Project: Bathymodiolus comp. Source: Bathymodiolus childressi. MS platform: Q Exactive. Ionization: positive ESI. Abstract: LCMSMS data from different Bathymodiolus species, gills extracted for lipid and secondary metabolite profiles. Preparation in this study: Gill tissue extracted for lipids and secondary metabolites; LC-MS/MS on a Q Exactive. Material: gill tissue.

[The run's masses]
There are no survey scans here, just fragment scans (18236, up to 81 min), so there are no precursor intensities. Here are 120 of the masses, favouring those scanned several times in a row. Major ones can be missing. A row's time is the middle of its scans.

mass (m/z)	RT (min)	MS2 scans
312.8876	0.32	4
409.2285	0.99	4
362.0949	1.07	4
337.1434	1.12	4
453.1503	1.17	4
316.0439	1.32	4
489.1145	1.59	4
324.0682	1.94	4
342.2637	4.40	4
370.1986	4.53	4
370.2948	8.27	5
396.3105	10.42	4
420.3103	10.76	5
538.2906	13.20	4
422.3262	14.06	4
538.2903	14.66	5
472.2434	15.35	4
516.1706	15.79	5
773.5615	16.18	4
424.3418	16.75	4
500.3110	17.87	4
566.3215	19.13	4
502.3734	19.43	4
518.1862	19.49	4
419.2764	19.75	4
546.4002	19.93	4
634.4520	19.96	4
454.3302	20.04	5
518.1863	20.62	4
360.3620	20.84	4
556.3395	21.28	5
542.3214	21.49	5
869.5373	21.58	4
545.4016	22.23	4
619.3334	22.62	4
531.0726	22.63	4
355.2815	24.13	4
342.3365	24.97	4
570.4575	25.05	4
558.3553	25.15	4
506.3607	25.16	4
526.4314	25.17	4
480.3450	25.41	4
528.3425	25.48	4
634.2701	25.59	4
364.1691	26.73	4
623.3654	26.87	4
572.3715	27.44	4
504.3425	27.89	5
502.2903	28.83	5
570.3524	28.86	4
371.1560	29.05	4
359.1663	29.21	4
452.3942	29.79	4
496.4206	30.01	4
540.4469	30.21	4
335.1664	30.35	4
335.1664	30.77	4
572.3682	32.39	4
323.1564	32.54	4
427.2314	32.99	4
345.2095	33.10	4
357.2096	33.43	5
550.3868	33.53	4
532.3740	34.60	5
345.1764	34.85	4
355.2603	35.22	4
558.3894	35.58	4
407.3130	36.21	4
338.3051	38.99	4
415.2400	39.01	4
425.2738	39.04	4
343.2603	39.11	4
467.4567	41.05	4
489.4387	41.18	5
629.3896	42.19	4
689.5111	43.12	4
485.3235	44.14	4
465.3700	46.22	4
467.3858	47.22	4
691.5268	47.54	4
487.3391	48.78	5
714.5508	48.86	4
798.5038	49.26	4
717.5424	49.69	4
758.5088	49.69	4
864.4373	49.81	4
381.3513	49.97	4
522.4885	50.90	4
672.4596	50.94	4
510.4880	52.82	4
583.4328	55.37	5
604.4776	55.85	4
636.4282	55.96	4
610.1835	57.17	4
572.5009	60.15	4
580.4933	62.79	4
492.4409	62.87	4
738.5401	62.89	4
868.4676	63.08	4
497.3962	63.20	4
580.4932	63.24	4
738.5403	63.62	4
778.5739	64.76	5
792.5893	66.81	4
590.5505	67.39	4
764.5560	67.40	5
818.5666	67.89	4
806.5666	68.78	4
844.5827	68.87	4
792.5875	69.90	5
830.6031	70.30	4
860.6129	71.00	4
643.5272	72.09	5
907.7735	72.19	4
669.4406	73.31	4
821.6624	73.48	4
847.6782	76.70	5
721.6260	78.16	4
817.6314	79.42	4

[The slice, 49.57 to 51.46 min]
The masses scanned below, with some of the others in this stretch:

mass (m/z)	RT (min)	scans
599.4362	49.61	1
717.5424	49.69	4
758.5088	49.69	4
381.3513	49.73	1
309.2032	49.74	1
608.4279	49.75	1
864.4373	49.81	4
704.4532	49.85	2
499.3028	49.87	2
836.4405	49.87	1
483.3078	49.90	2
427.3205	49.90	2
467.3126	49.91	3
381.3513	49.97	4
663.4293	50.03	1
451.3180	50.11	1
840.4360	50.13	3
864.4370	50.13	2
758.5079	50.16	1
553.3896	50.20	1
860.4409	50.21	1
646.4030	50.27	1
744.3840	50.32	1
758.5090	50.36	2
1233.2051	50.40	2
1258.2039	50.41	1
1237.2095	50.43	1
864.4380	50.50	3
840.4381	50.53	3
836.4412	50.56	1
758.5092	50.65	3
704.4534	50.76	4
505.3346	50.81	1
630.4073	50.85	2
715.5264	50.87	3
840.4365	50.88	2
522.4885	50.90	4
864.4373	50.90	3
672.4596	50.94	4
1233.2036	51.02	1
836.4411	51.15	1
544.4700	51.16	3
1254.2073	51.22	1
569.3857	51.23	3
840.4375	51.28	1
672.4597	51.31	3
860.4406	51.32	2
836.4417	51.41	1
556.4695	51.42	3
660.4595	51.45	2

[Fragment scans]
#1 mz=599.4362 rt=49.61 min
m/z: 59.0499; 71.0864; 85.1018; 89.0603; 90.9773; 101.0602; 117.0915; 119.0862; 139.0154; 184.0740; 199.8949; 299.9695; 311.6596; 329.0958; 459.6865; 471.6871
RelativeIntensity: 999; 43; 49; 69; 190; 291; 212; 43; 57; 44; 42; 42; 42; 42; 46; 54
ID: [M+H]+ of C30H62O11; a weak lead is CC(O)COC(C)COC(C)COC(C)COC(C)COCC(C)OCC(C)OCC(C)OCC(C)OCC(C)O or something close to it. Class: Organooxygen compounds.
Assigned peaks: m/z 119.0862 C9H11+; m/z 117.0915 C6H13O2+; m/z 101.0602 C5H9O2+; m/z 89.0603 C4H9O2+; m/z 85.1018 C6H13+; m/z 71.0864 C5H11+; m/z 59.0499 C3H7O+

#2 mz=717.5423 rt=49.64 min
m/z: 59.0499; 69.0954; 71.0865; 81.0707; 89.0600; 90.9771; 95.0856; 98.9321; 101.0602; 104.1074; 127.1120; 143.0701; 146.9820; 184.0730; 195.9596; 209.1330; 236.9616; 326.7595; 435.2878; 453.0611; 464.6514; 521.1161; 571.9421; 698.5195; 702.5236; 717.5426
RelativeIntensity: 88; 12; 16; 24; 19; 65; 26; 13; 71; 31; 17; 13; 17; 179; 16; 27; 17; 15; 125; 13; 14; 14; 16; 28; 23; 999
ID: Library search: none. Formula: undetermined. Low-mass fragments fit 127.1120 C8H15O+, 104.1074 C5H14NO+, 101.0602 C5H9O2+, 95.0856 C7H11+, 89.0600 C4H9O2+. Often a marker: 104.1074 (choline); isomers are possible.

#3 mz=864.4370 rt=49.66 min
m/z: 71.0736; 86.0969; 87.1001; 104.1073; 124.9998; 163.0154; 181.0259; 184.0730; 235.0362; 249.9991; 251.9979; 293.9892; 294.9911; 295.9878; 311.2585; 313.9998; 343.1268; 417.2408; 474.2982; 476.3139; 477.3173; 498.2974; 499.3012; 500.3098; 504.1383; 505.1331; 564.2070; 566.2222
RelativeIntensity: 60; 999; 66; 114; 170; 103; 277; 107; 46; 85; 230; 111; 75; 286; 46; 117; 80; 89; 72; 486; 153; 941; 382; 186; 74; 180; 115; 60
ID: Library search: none. Formula: undetermined. Low-mass fragments fit 104.1073 C5H14NO+, 86.0969 C5H12N+.

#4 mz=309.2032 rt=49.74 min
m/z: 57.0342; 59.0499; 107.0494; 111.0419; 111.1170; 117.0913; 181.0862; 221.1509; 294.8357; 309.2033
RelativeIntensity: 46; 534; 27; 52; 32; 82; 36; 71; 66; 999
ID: [M+Na]+ of C16H30O4; a weak lead is 2,2,4-Trimethyl-1,3-pentadienol diisobutyrate, CC(C)C(=O)OCC(C)(C)C(OC(=O)C(C)C)C(C)C or something close to it.
Possible structures for C16H30O4 [M+Na]+ (probability): 2,2,4-Trimethyl-1,3-pentadienol diisobutyrate, CC(C)C(=O)OCC(C)(C)C(OC(=O)C(C)C)C(C)C 0.30; not listed 0.70
Assigned peaks: m/z 309.2033 C16H30NaO4+ (precursor); m/z 221.1509 C12H22NaO2+ (C4H8O2 lost); m/z 117.0913 C6H13O2+ (C10H17NaO2 lost); m/z 111.1170 C8H15+ (C8H15NaO4 lost); m/z 111.0419 C4H8NaO2+ (C12H22O2 lost); m/z 107.0494 C7H7O+; m/z 59.0499 C3H7O+; m/z 57.0342 C3H5O+

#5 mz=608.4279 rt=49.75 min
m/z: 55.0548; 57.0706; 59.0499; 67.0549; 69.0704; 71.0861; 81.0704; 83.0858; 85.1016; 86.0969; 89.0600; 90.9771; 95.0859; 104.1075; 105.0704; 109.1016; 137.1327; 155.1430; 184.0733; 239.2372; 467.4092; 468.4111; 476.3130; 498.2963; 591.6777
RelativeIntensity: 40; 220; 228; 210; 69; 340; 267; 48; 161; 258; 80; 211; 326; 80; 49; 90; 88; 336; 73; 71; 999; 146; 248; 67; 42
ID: Composition C31H63NO8P+; not identified further. Class: Glycerophospholipids.
Assigned peaks: m/z 239.2372 C16H31O+; m/z 184.0733 C5H15NO4P+; m/z 155.1430 C10H19O+; m/z 137.1327 C10H17+; m/z 109.1016 C8H13+; m/z 105.0704 C8H9+; m/z 104.1075 C5H14NO+; m/z 95.0859 C7H11+; m/z 86.0969 C5H12N+; m/z 85.1016 C6H13+; m/z 83.0858 C6H11+; m/z 81.0704 C6H9+; m/z 71.0861 C5H11+; m/z 69.0704 C5H9+; m/z 67.0549 C5H7+; m/z 59.0499 C3H7O+; m/z 57.0706 C4H9+; m/z 55.0548 C4H7+

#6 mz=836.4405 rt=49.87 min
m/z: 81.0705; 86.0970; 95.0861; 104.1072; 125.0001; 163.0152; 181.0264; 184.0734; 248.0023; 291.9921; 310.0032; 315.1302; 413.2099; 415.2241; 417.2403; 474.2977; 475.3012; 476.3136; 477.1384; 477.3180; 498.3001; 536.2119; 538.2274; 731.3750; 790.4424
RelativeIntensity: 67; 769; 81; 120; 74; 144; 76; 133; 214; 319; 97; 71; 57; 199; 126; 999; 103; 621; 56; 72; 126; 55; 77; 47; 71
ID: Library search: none. Formula: undetermined. Low-mass fragments fit 104.1072 C5H14NO+, 95.0861 C7H11+, 86.0970 C5H12N+, 81.0705 C6H9+.

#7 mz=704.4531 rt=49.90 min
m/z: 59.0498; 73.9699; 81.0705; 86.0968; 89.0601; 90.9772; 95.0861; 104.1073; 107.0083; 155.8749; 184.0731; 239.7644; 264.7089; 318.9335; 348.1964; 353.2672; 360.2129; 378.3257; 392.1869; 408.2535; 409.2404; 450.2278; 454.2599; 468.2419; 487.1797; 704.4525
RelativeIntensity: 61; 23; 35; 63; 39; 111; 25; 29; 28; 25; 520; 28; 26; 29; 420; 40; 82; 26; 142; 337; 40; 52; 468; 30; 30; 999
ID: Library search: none. Formula: undetermined. Low-mass fragments fit 104.1073 C5H14NO+, 89.0601 C4H9O2+, 86.0968 C5H12N+, 81.0705 C6H9+, 59.0498 C3H7O+.

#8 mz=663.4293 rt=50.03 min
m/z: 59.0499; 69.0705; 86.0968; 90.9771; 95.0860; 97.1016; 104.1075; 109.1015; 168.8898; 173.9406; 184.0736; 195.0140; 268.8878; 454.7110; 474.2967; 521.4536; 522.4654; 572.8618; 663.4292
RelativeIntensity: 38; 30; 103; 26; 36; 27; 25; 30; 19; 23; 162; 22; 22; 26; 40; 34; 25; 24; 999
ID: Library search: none. Formula: undetermined. Low-mass fragments fit 109.1015 C8H13+, 104.1075 C5H14NO+, 97.1016 C7H13+, 95.0860 C7H11+, 86.0968 C5H12N+, 69.0705 C5H9+. Often a marker: 104.1075 (choline); isomers are possible.

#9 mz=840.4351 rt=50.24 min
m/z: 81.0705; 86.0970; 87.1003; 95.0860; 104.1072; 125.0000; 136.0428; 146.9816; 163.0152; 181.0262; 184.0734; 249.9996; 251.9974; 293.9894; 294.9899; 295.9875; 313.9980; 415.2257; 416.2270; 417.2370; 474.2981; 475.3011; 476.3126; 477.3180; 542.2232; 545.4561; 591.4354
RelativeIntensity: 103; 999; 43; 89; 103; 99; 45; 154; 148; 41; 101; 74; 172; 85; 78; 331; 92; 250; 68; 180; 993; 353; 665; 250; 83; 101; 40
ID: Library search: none. Formula: undetermined. Low-mass fragments fit 104.1072 C5H14NO+, 95.0860 C7H11+, 86.0970 C5H12N+, 81.0705 C6H9+.

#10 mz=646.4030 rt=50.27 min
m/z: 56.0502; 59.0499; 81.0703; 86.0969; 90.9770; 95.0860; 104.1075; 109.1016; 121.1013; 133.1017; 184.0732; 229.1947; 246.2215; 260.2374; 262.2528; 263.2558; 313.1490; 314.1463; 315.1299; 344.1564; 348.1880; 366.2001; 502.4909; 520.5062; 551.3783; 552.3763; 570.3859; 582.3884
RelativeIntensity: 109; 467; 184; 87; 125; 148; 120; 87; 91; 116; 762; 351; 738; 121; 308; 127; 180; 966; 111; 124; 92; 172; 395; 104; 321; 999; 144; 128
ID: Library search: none. Formula: undetermined. Losses from the precursor: CH2O2 + H2O to 582.3884. Low-mass fragments fit 133.1017 C10H13+, 121.1013 C9H13+, 109.1016 C8H13+, 104.1075 C5H14NO+, 95.0860 C7H11+, 86.0969 C5H12N+, 81.0703 C6H9+.

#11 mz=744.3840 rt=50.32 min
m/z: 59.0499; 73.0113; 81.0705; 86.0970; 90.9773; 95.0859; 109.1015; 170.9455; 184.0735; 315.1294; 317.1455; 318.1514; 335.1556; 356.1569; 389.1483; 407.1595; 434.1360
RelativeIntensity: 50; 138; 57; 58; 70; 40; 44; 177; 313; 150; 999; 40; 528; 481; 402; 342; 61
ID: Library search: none. Formula: undetermined. Low-mass fragments fit 86.0970 C5H12N+, 81.0705 C6H9+.

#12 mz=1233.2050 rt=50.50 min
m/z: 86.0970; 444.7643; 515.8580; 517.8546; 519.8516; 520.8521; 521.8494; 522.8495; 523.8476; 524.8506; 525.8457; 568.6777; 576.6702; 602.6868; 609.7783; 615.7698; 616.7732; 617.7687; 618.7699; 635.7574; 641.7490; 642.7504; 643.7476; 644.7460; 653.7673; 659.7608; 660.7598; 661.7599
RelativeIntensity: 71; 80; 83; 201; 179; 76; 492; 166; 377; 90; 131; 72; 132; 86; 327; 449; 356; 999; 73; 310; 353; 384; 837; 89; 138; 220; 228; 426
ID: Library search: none. Formula: undetermined. Low-mass fragments fit 86.0970 C5H12N+.

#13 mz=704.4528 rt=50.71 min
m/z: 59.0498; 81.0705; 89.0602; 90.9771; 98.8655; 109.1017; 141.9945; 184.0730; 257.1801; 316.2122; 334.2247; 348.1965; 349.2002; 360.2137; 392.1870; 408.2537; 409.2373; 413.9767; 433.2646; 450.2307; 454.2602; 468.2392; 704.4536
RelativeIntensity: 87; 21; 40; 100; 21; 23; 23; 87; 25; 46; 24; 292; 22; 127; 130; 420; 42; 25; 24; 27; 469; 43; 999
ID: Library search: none. Formula: undetermined. Low-mass fragments fit 89.0602 C4H9O2+, 59.0498 C3H7O+.

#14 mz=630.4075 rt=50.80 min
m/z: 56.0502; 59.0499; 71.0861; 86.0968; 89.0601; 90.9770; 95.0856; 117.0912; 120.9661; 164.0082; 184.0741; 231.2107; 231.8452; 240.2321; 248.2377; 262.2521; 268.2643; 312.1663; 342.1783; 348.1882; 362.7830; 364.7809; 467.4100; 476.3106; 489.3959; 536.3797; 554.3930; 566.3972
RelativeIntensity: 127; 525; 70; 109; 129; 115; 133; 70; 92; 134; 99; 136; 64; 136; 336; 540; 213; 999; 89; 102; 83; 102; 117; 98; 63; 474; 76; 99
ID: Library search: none. Formula: undetermined. Low-mass fragments fit 117.0912 C6H13O2+, 95.0856 C7H11+, 89.0601 C4H9O2+, 86.0968 C5H12N+, 71.0861 C5H11+, 59.0499 C3H7O+.

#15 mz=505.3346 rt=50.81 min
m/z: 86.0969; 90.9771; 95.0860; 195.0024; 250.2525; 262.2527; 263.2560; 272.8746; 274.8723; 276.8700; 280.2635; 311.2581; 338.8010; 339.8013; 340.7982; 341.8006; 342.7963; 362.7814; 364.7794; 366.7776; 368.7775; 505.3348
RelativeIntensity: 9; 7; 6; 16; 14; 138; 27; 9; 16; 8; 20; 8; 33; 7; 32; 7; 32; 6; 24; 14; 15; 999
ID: Ion formula probably C24H50NaO9+. Another ion of the same compound would help confirm this.

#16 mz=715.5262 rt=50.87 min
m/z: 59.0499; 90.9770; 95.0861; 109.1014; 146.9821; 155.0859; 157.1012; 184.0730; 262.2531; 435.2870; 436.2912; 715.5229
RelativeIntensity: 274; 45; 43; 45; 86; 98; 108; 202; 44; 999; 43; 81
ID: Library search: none. Formula candidates: C42H71N2O7+ 0.09. Low-mass fragments fit 157.1012 C12H13+, 155.0859 C12H11+.

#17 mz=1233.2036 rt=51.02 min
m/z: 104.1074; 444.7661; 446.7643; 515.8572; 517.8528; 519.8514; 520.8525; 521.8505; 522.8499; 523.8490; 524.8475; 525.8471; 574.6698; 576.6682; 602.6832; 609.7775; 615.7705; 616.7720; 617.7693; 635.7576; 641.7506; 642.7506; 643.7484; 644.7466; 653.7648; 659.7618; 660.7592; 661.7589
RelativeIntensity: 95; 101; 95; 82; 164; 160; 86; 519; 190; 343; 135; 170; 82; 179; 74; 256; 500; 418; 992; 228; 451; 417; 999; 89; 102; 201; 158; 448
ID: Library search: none. Formula: undetermined. Low-mass fragments fit 104.1074 C5H14NO+.

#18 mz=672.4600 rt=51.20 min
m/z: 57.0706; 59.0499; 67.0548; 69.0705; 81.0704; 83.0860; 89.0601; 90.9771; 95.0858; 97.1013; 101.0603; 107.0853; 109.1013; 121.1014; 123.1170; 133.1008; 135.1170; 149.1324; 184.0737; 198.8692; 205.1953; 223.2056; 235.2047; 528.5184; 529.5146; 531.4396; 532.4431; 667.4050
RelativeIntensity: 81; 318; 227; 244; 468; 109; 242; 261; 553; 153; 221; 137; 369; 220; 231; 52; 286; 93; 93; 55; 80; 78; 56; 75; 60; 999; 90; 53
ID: Composition C36H67NO8P+; not identified further. Class: Glycerophospholipids.
Assigned peaks: m/z 223.2056 C15H27O+; m/z 205.1953 C15H25+; m/z 184.0737 C5H15NO4P+; m/z 149.1324 C11H17+; m/z 135.1170 C10H15+; m/z 133.1008 C10H13+; m/z 123.1170 C9H15+; m/z 121.1014 C9H13+; m/z 109.1013 C8H13+; m/z 107.0853 C8H11+; m/z 101.0603 C5H9O2+; m/z 97.1013 C7H13+; m/z 95.0858 C7H11+; m/z 83.0860 C6H11+; m/z 81.0704 C6H9+; m/z 69.0705 C5H9+; m/z 67.0548 C5H7+; m/z 59.0499 C3H7O+; m/z 57.0706 C4H9+

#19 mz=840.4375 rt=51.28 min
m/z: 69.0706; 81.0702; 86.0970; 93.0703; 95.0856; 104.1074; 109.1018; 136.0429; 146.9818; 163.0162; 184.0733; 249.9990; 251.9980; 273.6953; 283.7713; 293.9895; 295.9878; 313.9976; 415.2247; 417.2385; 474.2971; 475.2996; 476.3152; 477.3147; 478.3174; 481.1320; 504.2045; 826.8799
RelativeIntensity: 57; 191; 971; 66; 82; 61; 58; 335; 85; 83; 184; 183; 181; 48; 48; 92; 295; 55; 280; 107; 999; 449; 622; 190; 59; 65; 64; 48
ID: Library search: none. Formula: undetermined. Low-mass fragments fit 109.1018 C8H13+, 104.1074 C5H14NO+, 95.0856 C7H11+, 93.0703 C7H9+, 86.0970 C5H12N+, 81.0702 C6H9+, 69.0706 C5H9+.

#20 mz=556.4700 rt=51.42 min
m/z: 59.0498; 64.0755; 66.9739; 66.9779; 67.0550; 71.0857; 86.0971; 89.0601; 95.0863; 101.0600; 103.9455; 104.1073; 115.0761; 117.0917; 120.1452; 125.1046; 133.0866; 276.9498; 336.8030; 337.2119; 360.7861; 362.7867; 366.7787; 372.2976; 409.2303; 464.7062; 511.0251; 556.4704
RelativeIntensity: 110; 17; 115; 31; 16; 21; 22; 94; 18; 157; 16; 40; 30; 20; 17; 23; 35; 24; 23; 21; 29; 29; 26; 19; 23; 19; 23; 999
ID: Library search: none. Formula: undetermined. Low-mass fragments fit 133.0866 C6H13O3+, 117.0917 C6H13O2+, 115.0761 C6H11O2+, 104.1073 C5H14NO+, 101.0600 C5H9O2+, 95.0863 C7H11+, 89.0601 C4H9O2+, 86.0971 C5H12N+, 71.0857 C5H11+, 59.0498 C3H7O+. Often a marker: 133.0866 (polyethylene glycol unit), 104.1073 (choline), 89.0601 (polyethylene glycol unit); isomers are possible.

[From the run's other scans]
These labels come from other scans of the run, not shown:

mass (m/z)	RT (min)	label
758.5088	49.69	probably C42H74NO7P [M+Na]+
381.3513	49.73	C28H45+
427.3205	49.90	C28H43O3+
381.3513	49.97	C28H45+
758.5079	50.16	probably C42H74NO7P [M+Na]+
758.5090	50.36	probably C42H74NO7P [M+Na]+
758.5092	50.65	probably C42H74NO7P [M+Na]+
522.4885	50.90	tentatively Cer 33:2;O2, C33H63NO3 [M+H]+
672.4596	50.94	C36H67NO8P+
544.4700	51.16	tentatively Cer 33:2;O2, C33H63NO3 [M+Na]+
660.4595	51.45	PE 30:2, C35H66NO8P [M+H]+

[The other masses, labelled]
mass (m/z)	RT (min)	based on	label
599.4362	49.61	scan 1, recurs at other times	tentatively CC(O)COC(C)COC(C)COC(C)COC(C)COCC(C)OCC(C)OCC(C)OCC(C)OCC(C)O or an isomer, C30H62O11 [M+H]+, usually a lab contaminant (perhaps background, or a peak's tail)
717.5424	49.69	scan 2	unknown
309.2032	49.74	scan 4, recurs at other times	tentatively 2,2,4-Trimethyl-1,3-pentadienol diisobutyrate or an isomer, C16H30O4 [M+Na]+, usually a lab contaminant (perhaps background, or a peak's tail)
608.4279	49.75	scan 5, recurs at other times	C31H63NO8P+ (perhaps background, or a peak's tail)
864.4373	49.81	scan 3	unknown
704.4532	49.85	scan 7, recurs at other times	unknown (perhaps background, or a peak's tail)
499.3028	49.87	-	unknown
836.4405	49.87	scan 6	unknown
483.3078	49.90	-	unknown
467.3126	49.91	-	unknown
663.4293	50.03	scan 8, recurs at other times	unknown (perhaps background, or a peak's tail)
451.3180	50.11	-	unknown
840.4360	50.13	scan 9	unknown
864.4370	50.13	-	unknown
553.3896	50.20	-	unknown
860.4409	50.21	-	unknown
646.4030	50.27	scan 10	unknown
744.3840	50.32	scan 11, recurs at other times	unknown (perhaps background, or a peak's tail)
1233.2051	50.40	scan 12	unknown
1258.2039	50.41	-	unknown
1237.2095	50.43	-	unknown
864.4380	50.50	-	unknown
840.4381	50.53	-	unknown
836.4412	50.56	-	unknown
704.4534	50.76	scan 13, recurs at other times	unknown (perhaps background, or a peak's tail)
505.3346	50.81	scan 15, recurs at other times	tentatively C24H50NaO9+ (perhaps background, or a peak's tail)
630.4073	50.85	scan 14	unknown
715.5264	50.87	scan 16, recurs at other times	unknown (perhaps background, or a peak's tail)
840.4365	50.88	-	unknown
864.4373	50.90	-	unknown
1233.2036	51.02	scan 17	unknown
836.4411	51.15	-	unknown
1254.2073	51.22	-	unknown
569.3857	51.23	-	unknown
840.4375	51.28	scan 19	unknown
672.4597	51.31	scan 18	C36H67NO8P+
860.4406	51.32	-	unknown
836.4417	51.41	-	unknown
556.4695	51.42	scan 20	unknown